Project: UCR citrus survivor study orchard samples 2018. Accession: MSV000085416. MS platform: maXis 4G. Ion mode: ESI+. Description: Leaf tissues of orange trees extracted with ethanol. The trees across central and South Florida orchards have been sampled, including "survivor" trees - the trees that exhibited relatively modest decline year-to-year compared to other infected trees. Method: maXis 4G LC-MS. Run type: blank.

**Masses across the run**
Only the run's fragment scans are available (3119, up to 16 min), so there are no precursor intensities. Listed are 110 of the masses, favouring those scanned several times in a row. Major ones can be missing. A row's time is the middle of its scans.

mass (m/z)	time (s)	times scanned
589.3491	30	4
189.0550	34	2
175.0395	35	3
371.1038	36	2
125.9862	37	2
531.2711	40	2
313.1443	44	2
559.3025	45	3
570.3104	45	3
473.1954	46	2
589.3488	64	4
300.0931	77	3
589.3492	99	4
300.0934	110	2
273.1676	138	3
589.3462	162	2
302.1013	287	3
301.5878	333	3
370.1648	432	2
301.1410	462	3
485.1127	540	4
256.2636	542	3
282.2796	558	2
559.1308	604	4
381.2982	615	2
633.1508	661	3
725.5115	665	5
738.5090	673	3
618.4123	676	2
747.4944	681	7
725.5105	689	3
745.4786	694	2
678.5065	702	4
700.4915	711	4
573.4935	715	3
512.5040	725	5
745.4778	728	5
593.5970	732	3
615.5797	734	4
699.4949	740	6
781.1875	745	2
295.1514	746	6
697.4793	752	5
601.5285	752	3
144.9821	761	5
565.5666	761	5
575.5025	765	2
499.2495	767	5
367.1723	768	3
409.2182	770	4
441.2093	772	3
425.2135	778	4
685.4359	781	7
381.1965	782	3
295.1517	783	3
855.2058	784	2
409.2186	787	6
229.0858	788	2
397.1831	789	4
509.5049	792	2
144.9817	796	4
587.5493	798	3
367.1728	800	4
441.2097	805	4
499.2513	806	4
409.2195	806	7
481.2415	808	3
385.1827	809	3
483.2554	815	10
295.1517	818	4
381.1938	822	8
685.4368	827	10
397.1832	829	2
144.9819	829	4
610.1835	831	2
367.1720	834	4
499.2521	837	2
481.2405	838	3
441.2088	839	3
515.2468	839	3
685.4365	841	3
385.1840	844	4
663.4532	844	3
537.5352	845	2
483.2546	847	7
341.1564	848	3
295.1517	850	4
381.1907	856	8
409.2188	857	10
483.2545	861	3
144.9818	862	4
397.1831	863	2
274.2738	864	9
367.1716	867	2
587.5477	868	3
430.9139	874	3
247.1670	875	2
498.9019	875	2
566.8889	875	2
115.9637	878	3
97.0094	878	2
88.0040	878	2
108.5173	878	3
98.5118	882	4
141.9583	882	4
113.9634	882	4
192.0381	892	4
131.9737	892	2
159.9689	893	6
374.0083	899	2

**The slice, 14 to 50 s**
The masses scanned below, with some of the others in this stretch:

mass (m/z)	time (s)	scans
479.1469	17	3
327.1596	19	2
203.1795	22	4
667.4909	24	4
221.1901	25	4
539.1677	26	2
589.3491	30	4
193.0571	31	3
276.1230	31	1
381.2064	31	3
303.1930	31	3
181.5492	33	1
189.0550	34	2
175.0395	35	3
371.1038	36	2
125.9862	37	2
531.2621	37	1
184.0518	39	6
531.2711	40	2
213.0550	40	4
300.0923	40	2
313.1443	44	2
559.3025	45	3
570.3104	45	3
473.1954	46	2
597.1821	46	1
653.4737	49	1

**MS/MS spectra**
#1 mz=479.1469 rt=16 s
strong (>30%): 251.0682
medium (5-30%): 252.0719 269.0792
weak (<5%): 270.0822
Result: The ion is C28H24NaO6+.
Assigned peaks: m/z 251.0682 C14H12NaO3+

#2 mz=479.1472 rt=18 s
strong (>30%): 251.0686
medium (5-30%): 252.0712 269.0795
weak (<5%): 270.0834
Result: The ion is C28H24NaO6+.
Assigned peaks: m/z 251.0686 C14H12NaO3+

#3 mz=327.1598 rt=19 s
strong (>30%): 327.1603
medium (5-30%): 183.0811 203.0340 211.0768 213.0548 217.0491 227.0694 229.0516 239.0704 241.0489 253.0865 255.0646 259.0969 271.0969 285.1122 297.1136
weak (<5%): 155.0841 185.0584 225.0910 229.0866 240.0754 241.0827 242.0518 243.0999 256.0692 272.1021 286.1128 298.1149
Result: C20H23O4+; most likely C20H22O4 as [M+H]+. No structure assigned.
Chance of each structure for C20H22O4 [M+H]+: Dentatin, C=CC(C)(C)c1c2c(c(OC)c3ccc(=O)oc13)C=CC(C)(C)O2 29%; C=CC(C)(C)c1c(OC)c2c(c3ccc(=O)oc13)OC(C)(C)C=C2 17%; something else 54%
Assigned peaks: m/z 183.0811 C13H11O+; m/z 203.0340 C11H7O4+; m/z 213.0548 C13H9O3+; m/z 217.0491 C12H9O4+; m/z 225.0910 C15H13O2+; m/z 227.0694 C14H11O3+; m/z 229.0866 C14H13O3+; m/z 239.0704 C15H11O3+; m/z 241.0489 C14H9O4+; m/z 253.0865 C16H13O3+; m/z 255.0646 C15H11O4+; m/z 259.0969 C15H15O4+; m/z 271.0969 C16H15O4+; m/z 285.1122 C17H17O4+; m/z 297.1136 C18H17O4+; m/z 327.1603 precursor

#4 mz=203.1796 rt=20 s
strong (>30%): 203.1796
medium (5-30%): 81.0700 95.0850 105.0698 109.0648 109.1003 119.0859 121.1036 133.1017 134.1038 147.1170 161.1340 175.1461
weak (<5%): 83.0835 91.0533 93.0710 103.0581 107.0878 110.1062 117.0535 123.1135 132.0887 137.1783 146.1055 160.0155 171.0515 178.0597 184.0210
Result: The ion is C15H23+.
Assigned peaks: m/z 81.0700 C6H9+; m/z 91.0533 C7H7+; m/z 95.0850 C7H11+; m/z 105.0698 C8H9+; m/z 109.1003 C8H13+; m/z 119.0859 C9H11+; m/z 133.1017 C10H13+; m/z 147.1170 C11H15+; m/z 203.1796 precursor

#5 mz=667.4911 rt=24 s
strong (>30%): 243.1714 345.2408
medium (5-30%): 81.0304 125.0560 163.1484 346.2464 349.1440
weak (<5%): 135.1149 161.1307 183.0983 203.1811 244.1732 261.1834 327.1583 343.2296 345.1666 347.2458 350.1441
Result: Best ion formula, uncertain: C40H68NaO6+.
Assigned peaks: m/z 81.0304 C3H6NaO+; m/z 163.1484 C12H19+; m/z 183.0983 C8H16NaO3+; m/z 243.1714 C15H24NaO+; m/z 327.1583 C20H23O4+

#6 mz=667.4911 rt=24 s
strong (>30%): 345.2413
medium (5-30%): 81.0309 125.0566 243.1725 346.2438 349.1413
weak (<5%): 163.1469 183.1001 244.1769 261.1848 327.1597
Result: Best ion formula, uncertain: C40H68NaO6+.
Assigned peaks: m/z 81.0309 C3H6NaO+; m/z 125.0566 C5H10NaO2+; m/z 243.1725 C15H24NaO+

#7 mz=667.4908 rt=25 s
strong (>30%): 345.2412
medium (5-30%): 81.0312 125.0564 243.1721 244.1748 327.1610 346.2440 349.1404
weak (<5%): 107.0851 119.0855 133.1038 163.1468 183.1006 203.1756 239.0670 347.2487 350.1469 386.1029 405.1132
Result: Best ion formula, uncertain: C40H68NaO6+.
Assigned peaks: m/z 81.0312 C3H6NaO+; m/z 125.0564 C5H10NaO2+; m/z 243.1721 C15H24NaO+

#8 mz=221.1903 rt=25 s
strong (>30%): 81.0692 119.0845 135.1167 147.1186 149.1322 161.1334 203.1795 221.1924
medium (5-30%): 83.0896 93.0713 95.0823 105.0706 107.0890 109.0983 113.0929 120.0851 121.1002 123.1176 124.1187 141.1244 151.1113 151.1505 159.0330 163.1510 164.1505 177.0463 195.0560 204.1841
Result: Mass differences fit H2O to 203.1795. Candidate ion formulas, none certain: C15H25O+ 0.89. Assuming C15H25O+: peaks explained: 203.1795 C15H23+, 151.1113 C10H15O+, 149.1322 C11H17+, 135.1167 C10H15+, 123.1176 C9H15+, 121.1002 C9H13+, 119.0845 C9H11+, 105.0706 C8H9+, 81.0692 C6H9+.

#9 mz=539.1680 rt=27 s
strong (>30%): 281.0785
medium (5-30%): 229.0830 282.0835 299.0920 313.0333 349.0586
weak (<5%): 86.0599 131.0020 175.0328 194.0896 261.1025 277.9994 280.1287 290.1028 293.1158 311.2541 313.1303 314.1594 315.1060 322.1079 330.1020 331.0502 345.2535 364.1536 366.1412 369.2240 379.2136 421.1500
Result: Best ion formula, uncertain: C30H28NaO8+.
Assigned peaks: m/z 229.0830 C12H14NaO3+; m/z 281.0785 C15H14NaO4+; m/z 299.0920 C17H15O5+

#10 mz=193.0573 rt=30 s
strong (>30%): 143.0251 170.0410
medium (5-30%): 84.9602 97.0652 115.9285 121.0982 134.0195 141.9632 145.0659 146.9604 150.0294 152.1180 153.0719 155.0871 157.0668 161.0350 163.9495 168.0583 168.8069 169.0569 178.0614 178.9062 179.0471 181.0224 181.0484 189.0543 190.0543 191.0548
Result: By mass alone: 150.0294 C6H4N3O2+, 97.0652 C6H9O+.

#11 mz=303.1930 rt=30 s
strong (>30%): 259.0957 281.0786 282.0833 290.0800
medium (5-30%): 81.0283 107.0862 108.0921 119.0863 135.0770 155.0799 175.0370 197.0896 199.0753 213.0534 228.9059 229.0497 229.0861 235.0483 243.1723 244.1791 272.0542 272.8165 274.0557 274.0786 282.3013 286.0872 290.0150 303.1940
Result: Mass differences fit C2H4O2 to 243.1723. By mass alone: 119.0863 C9H11+, 107.0862 C8H11+.

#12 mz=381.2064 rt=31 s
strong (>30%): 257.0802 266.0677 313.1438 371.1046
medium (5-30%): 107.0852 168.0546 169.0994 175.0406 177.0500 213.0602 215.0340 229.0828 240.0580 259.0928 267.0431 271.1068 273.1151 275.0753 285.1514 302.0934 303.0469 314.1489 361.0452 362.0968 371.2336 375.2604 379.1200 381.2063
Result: Best ion formula, uncertain: C24H29O4+.

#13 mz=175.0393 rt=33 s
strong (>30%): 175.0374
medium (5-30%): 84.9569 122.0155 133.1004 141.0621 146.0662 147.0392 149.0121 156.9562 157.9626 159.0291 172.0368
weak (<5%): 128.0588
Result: Best ion formula, uncertain: C10H7O3+. A better scan would help confirm this.

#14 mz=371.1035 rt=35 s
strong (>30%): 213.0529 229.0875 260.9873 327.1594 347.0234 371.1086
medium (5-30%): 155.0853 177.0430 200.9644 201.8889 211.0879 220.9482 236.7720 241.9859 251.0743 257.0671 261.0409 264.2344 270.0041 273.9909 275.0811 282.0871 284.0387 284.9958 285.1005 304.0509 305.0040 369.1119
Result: By mass alone: 155.0853 C12H11+.

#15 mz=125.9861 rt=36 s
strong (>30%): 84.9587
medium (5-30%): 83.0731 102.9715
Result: Probably not a sample metabolite as such: calcium adduct ion, CaC3H4NO2+. A better scan would help confirm this.

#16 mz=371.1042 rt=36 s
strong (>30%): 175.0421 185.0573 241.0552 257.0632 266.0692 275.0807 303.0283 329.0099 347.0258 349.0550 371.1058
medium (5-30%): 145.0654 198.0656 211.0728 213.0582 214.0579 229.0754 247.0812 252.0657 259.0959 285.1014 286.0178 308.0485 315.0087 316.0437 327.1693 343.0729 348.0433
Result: Mass differences fit C2H4 to 343.0729.

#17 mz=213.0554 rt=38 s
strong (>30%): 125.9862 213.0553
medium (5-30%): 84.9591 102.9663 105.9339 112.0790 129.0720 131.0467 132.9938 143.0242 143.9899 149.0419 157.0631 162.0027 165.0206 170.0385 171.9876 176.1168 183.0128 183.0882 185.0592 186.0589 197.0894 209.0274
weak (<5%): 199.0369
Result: Best ion formula, uncertain: C13H9O3+. Possibly formed in the source.

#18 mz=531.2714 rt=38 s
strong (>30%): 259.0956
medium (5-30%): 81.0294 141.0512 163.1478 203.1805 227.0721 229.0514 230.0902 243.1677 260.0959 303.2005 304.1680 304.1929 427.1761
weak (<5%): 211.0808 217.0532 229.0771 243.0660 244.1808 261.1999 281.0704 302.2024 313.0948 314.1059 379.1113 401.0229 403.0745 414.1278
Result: Best ion formula, uncertain: C31H40NaO6+. A better scan would help confirm this.
Assigned peaks: m/z 141.0512 C5H10NaO3+; m/z 163.1478 C12H19+; m/z 243.0660 C14H11O4+; m/z 259.0956 C15H15O4+

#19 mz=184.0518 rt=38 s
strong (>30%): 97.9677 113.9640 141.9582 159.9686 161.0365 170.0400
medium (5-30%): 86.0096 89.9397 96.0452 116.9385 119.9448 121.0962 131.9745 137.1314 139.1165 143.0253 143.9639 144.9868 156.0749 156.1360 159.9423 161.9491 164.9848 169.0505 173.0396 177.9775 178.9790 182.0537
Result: By mass alone: 96.0452 C5H6NO+.

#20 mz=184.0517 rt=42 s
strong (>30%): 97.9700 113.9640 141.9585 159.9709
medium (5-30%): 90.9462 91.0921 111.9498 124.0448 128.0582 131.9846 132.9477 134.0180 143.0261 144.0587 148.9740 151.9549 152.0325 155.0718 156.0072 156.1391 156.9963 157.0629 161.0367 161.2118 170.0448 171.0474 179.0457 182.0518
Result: Not annotated.

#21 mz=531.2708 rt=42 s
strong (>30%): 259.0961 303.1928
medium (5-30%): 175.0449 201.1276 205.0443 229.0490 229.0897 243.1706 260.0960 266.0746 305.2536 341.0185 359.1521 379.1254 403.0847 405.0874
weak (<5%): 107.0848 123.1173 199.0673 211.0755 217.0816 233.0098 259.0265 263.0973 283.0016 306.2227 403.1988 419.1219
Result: Best ion formula, uncertain: C31H40NaO6+. A better scan would help confirm this.
Assigned peaks: m/z 123.1173 C9H15+; m/z 201.1276 C14H17O+; m/z 211.0755 C14H11O2+; m/z 229.0490 C13H9O4+; m/z 243.1706 C15H24NaO+; m/z 259.0961 C15H15O4+; m/z 303.1928 C17H28NaO3+

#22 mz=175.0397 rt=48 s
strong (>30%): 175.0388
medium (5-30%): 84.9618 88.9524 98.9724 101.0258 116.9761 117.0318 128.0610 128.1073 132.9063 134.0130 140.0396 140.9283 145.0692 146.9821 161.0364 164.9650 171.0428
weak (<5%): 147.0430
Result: Best ion formula, uncertain: C10H7O3+. A better scan would help confirm this.

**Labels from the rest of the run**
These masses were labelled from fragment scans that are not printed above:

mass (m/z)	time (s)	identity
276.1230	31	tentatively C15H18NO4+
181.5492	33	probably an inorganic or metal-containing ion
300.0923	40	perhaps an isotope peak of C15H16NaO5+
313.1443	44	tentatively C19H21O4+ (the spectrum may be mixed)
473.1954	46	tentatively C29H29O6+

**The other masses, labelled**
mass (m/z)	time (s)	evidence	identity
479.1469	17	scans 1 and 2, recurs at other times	C28H24NaO6+ (perhaps background, or a peak's tail)
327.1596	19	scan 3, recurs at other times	probably C20H22O4 [M+H]+ (perhaps background, or a peak's tail)
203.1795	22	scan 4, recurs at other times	C15H23+ (perhaps background, or a peak's tail)
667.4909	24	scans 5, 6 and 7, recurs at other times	tentatively C40H68NaO6+ (perhaps background, or a peak's tail)
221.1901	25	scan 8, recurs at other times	not assigned (perhaps background, or a peak's tail)
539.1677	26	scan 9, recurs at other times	tentatively C30H28NaO8+ (perhaps background, or a peak's tail)
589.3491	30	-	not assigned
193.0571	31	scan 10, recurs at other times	not assigned (perhaps background, or a peak's tail)
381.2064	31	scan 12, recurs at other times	tentatively C24H29O4+ (perhaps background, or a peak's tail)
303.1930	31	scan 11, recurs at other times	not assigned (perhaps background, or a peak's tail)
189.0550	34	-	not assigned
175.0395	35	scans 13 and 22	tentatively C10H7O3+
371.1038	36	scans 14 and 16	not assigned
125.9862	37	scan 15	probably a calcium adduct ion
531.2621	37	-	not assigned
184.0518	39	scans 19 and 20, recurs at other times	not assigned (perhaps background, or a peak's tail)
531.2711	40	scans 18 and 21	tentatively C31H40NaO6+
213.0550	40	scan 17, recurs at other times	tentatively C13H9O3+ (perhaps background, or a peak's tail)
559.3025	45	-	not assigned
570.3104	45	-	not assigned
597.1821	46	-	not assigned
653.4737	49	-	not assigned